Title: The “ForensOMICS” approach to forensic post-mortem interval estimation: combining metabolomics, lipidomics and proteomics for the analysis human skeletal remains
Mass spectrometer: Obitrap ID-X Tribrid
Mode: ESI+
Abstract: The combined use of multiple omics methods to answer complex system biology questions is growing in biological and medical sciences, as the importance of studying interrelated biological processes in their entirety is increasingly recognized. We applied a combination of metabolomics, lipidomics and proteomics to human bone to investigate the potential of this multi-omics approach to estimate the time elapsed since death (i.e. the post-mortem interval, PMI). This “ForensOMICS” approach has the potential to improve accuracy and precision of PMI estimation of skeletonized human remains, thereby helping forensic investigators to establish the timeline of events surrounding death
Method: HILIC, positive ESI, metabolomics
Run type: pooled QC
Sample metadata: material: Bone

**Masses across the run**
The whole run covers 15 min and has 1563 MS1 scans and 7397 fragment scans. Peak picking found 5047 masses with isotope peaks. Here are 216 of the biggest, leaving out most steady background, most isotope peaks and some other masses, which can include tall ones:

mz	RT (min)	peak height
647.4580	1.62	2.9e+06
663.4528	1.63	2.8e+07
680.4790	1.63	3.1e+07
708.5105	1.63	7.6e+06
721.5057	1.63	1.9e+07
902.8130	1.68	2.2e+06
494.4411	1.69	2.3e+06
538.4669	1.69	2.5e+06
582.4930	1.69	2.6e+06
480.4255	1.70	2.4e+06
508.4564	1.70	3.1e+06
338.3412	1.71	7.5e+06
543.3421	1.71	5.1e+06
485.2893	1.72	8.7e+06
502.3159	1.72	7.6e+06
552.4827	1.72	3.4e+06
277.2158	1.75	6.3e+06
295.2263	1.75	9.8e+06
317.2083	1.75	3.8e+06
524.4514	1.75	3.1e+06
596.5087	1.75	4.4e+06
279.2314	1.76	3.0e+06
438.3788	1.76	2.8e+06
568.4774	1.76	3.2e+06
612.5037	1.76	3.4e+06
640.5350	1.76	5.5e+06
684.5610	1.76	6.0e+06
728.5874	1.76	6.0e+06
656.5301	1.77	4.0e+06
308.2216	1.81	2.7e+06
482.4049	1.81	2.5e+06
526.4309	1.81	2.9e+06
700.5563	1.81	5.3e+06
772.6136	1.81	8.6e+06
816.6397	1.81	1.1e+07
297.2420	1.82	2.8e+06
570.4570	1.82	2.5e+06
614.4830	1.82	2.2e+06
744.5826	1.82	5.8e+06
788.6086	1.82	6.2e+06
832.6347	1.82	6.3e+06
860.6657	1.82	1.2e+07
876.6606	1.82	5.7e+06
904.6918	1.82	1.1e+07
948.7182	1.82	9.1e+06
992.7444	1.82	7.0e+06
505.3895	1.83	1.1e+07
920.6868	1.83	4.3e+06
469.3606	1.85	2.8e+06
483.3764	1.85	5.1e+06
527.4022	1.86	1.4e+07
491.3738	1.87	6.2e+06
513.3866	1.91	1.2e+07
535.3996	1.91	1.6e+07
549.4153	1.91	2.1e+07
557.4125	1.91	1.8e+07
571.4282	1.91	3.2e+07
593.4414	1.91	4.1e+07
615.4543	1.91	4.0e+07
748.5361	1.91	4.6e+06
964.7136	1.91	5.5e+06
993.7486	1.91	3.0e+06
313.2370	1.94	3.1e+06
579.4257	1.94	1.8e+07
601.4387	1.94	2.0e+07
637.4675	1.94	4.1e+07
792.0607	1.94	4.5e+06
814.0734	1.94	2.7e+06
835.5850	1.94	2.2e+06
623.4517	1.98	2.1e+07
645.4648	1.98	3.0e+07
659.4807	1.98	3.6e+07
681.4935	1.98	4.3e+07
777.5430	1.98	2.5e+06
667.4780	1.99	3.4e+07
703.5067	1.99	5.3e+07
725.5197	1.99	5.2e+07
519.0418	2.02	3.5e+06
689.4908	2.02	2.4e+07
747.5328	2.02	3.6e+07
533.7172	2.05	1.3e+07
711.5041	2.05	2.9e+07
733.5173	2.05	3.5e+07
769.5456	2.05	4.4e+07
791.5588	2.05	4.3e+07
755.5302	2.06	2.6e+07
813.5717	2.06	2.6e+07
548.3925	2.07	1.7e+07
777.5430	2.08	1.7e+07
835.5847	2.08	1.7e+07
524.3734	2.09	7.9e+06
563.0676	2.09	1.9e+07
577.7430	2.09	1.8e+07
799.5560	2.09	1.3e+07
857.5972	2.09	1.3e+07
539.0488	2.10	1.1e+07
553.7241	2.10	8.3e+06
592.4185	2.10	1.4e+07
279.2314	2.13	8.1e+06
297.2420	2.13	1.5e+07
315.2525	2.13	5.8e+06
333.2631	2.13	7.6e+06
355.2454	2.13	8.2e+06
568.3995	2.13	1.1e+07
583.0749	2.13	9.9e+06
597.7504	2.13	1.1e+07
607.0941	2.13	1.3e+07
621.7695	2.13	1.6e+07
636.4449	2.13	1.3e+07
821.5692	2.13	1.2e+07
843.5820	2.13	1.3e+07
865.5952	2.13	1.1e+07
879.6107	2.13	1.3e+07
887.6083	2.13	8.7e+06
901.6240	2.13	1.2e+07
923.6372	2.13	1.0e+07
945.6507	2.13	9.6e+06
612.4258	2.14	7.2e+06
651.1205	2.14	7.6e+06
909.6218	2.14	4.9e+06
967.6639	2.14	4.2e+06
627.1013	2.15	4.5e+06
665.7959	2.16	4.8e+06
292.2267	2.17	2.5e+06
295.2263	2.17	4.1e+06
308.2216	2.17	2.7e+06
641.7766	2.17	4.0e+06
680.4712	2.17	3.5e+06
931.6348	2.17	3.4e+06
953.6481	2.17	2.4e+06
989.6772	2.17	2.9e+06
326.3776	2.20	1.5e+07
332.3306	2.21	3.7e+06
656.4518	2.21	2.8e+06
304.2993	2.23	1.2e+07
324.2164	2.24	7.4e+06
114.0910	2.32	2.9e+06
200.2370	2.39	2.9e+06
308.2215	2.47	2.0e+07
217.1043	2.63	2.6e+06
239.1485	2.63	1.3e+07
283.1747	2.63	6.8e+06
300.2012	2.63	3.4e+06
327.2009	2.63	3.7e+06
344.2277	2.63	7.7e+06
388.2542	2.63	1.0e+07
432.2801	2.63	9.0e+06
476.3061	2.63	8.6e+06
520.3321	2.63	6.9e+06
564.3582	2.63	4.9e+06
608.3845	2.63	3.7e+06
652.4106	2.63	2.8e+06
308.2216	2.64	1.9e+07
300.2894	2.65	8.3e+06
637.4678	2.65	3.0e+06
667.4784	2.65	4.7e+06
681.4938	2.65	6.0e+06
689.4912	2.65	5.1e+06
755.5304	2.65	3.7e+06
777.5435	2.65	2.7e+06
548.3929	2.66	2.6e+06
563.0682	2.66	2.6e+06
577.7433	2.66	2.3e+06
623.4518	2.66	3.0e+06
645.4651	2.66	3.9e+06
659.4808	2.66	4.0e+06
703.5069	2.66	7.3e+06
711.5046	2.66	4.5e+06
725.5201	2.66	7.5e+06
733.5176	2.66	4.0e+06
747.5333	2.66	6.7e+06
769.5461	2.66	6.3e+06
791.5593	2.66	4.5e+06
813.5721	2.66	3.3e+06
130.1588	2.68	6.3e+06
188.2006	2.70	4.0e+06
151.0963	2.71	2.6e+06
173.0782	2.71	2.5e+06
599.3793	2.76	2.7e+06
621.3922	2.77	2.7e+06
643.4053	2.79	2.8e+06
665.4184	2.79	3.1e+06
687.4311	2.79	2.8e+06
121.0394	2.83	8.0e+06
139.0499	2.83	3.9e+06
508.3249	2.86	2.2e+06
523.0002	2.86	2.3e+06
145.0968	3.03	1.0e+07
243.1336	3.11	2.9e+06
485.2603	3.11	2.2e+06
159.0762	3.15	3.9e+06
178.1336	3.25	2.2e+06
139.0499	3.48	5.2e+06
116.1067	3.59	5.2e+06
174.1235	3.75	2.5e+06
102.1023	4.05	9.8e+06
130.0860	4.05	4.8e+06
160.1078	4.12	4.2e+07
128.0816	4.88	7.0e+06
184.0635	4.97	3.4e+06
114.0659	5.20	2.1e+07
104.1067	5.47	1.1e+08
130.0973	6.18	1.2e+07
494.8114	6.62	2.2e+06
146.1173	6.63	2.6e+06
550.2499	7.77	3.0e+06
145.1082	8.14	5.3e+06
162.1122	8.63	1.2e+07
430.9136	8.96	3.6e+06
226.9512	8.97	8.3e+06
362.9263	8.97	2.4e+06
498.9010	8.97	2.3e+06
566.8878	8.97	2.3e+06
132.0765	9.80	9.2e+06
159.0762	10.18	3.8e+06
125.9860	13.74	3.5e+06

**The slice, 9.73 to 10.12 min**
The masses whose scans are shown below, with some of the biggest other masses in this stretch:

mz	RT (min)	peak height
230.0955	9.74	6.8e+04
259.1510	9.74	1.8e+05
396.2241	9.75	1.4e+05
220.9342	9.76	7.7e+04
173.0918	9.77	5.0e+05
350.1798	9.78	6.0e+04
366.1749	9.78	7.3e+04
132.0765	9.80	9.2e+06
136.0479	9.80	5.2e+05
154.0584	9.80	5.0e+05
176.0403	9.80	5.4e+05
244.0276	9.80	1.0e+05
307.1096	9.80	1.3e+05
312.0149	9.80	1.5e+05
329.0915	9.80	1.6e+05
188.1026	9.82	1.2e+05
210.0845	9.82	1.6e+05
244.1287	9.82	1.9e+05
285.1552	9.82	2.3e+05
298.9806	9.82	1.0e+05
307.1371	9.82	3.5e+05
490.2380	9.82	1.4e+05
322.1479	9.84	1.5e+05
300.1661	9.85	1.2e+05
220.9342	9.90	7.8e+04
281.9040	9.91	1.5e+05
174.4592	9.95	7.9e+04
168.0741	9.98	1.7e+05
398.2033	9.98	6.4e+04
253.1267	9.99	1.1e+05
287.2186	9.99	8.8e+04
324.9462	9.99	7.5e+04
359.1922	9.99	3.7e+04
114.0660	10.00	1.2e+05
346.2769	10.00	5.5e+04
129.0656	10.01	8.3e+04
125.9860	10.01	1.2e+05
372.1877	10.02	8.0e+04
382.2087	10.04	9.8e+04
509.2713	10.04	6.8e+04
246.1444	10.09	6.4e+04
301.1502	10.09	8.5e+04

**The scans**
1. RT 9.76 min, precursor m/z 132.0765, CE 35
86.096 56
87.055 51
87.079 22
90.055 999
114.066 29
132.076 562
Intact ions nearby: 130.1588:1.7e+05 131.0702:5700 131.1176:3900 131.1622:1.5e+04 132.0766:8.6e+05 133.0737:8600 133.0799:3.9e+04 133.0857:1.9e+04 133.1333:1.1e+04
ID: Likely Creatine, CN(CC(=O)O)C(=N)N (C4H9N3O2, [M+H]+). Confidence 0.85. Class: Carboxylic acids and derivatives.
Chance of each structure for C4H9N3O2 [M+H]+:
  Creatine, CN(CC(=O)O)C(=N)N (85%)
  other (15%)
Peak assignments:
  87.055 C3H7N2O+ (CH3NO lost)
  90.055 C3H8NO2+ (CH2N2 lost)
  132.076 C4H10N3O2+ precursor

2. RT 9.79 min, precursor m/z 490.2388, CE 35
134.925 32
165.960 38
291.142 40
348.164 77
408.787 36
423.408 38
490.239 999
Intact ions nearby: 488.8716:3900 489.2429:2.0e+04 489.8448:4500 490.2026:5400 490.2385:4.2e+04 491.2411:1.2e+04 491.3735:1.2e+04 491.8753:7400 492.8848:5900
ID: Best ion formula, uncertain: C20H33N7NaO6+. Another ion of the same compound would help confirm this.

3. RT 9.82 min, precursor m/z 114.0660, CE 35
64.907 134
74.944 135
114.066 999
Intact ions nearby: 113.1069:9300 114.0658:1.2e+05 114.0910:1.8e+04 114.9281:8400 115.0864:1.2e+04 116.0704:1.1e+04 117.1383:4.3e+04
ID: Ion formula C4H8N3O+; adduct and structure open. This scan alone may not settle the call.

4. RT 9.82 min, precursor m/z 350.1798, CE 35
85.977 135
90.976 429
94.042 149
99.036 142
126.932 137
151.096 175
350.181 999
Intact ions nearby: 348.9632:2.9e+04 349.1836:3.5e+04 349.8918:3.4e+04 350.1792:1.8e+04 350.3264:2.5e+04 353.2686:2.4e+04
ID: Best ion formula, uncertain: C14H25N5NaO4+. Another ion of the same compound would help confirm this. The spectrum may be mixed.

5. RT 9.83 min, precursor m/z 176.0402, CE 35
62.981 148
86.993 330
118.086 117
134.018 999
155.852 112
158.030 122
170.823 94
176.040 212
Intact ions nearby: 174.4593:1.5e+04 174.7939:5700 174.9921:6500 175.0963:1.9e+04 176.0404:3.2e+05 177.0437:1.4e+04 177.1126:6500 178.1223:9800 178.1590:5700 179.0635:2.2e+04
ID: Comes out with scan 1, and the two masses fit one molecule, C4H9N3O2, as [M+H]+ there and [M+2Na-H]+ here. Going by this scan only: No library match. No formula scored well. Neutral losses: H2O to 158.030.

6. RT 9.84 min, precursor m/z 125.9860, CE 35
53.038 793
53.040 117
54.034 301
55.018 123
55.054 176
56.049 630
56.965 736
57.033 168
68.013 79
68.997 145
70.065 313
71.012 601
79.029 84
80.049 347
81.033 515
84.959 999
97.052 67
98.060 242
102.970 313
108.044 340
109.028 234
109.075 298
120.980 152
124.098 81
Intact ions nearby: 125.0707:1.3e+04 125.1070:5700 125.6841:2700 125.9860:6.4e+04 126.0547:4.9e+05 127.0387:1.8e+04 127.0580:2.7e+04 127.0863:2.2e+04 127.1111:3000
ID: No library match. No formula scored well. The spectrum may be mixed.

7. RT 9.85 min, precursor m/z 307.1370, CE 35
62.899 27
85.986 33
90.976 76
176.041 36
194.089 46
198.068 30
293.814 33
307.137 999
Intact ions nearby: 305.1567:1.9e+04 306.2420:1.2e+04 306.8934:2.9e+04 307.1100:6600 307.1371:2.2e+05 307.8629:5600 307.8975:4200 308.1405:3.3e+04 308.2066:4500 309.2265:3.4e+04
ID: Best ion formula, uncertain: C12H20N4NaO4+. This scan alone may not settle the call.

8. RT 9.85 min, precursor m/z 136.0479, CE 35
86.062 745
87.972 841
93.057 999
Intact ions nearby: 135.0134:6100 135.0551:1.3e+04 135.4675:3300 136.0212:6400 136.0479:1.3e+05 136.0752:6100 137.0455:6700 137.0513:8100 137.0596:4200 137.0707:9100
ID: Best ion formula, uncertain: C4H7N3NaO+. Another ion of the same compound would help confirm this.

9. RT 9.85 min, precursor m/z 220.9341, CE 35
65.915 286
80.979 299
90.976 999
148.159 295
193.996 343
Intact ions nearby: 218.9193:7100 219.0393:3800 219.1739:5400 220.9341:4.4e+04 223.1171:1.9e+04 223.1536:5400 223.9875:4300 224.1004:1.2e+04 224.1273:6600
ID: Likely inorganic or metal-containing ion. Confidence 0.65.

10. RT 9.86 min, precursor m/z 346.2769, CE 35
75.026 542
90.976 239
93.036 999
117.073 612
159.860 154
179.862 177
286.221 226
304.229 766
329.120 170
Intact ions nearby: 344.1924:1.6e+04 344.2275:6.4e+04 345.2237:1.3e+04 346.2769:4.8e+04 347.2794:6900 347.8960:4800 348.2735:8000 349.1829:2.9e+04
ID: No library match. Candidate ion formulas, none certain: C19H40NO2S+, score 0.24. Neutral losses: C3H6 to 304.229.

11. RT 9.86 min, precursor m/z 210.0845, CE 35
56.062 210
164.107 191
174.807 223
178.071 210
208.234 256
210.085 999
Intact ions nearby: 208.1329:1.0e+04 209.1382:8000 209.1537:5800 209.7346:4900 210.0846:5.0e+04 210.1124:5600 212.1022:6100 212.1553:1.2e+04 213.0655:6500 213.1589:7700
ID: Ion formula C7H13N3NaO3+; adduct and structure open. Another ion of the same compound would help confirm this.

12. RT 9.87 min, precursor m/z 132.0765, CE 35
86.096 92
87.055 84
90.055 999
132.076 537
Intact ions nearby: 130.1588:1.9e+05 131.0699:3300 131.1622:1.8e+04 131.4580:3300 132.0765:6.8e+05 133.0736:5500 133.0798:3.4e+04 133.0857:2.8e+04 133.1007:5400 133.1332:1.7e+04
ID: Likely Creatine, CN(CC(=O)O)C(=N)N (C4H9N3O2, [M+H]+). Confidence 0.88.
Chance of each structure for C4H9N3O2 [M+H]+:
  Creatine, CN(CC(=O)O)C(=N)N (88%)
  other (12%)
Peak assignments:
  87.055 C3H7N2O+ (CH3NO lost)
  90.055 C3H8NO2+ (CH2N2 lost)
  132.076 C4H10N3O2+ precursor

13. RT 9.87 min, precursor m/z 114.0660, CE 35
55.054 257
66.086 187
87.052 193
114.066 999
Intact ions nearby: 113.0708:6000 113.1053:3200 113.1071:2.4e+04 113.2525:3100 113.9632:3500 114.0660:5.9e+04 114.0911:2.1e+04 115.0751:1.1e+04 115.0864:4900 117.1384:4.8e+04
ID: Ion C4H8N3O+, likely [M+H]+ of C4H7N3O; structure open.

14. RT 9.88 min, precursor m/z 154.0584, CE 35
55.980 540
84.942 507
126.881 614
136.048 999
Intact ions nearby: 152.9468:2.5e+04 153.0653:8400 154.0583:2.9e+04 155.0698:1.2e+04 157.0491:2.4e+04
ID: Elutes with scan 1, and together they fit one molecule, C4H9N3O2, as [M+H]+ there and [M+Na]+ here. The ion is then C4H9N3NaO2+.

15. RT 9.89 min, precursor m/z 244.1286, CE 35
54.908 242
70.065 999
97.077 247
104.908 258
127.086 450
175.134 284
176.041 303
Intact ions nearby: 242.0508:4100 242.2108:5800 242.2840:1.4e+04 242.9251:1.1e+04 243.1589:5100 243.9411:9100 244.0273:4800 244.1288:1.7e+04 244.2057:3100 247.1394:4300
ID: Best ion formula, uncertain: C10H18N3O4+. Confidence 0.51.
Chance of each structure for C10H17N3O4 [M+H]+:
  Gly-Pro-Ala, CC(NC(=O)C1CCCN1C(=O)CN)C(=O)O (42%)
  other (58%)
Peak assignments:
  70.065 C4H8N+
  127.086 C6H11N2O+

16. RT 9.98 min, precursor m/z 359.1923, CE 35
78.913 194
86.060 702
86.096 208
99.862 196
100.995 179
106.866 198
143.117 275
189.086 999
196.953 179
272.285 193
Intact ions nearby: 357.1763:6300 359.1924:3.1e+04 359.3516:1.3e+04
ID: Ion C15H27N4O6+, likely [M+H]+ of C15H26N4O6; structure open. Confidence 0.95.
Chance of each structure for C15H26N4O6 [M+H]+:
  CC(C)CC(NC(=O)CN)C(=O)N1CC(O)CC1C(=O)NCC(=O)O (in silico) (10%)
  CCC(C)C(NC(=O)CN)C(=O)N1CC(O)CC1C(=O)NCC(=O)O (in silico) (4%)
  other (86%)
Peak assignments:
  86.060 C4H8NO+
  86.096 C5H12N+
  143.117 C7H15N2O+
  189.086 C7H13N2O4+

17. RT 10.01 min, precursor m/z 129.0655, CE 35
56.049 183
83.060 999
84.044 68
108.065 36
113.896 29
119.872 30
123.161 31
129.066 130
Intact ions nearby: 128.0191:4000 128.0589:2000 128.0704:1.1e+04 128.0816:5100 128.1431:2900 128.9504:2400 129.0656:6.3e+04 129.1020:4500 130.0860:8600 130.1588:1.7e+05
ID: Ion formula C5H9N2O2+; adduct and structure open. Confidence 1.00.
Peak assignments:
  56.049 C3H6N+ (C2H3NO2 lost)
  83.060 C4H7N2+ (CH2O2 lost)
  84.044 C4H6NO+ (CH3NO lost)
  129.066 C5H9N2O2+ precursor

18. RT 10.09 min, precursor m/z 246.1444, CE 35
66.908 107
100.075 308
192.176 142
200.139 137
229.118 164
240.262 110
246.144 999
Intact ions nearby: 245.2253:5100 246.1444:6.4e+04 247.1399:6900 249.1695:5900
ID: Ion formula C10H20N3O4+; adduct and structure open. Confidence 0.94.
Chance of each structure for C10H19N3O4 [M+H]+:
  5-(3-acetamidopropylamino)-2-amino-5-oxopentanoic acid, CC(=O)NCCCNC(=O)CCC(N)C(=O)O (12%)
  other (88%)
Peak assignments:
  100.075 C5H10NO+
  200.139 C9H18N3O2+ (CH2O2 lost)
  229.118 C10H17N2O4+ (NH3 lost)
  246.144 C10H20N3O4+ precursor

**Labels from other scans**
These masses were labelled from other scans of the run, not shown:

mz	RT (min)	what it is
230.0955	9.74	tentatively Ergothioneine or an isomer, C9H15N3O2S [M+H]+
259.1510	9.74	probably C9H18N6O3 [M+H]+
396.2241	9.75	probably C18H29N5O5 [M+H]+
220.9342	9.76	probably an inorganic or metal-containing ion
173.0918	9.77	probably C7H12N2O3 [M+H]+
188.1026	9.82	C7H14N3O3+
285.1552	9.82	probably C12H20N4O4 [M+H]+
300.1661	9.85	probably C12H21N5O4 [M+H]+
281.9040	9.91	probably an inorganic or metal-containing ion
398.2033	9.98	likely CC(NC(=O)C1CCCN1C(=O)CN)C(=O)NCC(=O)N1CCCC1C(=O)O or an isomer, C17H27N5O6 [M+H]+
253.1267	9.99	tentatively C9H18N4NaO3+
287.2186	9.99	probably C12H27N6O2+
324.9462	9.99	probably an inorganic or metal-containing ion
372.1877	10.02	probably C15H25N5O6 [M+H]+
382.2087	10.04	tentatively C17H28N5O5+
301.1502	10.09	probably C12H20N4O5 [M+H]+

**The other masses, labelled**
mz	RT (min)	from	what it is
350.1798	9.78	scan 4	tentatively C14H25N5NaO4+ (the spectrum may be mixed)
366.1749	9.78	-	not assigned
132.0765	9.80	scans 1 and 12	likely Creatine, C4H9N3O2 [M+H]+
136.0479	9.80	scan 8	tentatively C4H7N3NaO+
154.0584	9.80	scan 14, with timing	probably [M+Na]+ of the molecule that gives 132.0765 (likely Creatine)
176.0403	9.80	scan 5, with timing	probably [M+2Na-H]+ of the molecule that gives 132.0765 (likely Creatine)
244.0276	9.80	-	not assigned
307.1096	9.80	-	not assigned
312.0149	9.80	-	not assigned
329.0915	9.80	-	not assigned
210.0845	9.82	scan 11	probably C7H13N3NaO3+
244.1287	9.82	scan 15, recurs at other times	tentatively C10H18N3O4+ (perhaps background, or a peak's tail)
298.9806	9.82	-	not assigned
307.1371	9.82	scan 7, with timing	probably [M+Na]+ of the molecule that gives 285.1552 (C12H20N4O4)
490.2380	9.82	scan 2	tentatively C20H33N7NaO6+
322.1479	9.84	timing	probably [M+Na]+ of the molecule that gives 300.1661 (C12H21N5O4)
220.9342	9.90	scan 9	probably an inorganic or metal-containing ion
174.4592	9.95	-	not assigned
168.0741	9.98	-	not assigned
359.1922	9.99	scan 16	probably C15H26N4O6 [M+H]+
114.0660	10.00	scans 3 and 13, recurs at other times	probably C4H7N3O [M+H]+ (perhaps background, or a peak's tail)
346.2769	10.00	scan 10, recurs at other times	not assigned (perhaps background, or a peak's tail)
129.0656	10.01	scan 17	C5H9N2O2+
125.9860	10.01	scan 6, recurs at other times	not assigned (perhaps background, or a peak's tail)
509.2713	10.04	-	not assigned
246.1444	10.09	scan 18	C10H20N3O4+

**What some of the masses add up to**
- At 9.80 min, 3 masses probably come from one molecule, likely Creatine (C4H9N3O2): 132.0765 [M+H]+, 154.0584 [M+Na]+ and 176.0403 [M+2Na-H]+.
- At 9.82 min, 2 masses probably come from one molecule, C12H20N4O4: 285.1552 [M+H]+ and 307.1371 [M+Na]+.
- At 9.85 min, 2 masses probably come from one molecule, C12H21N5O4: 300.1661 [M+H]+ and 322.1479 [M+Na]+.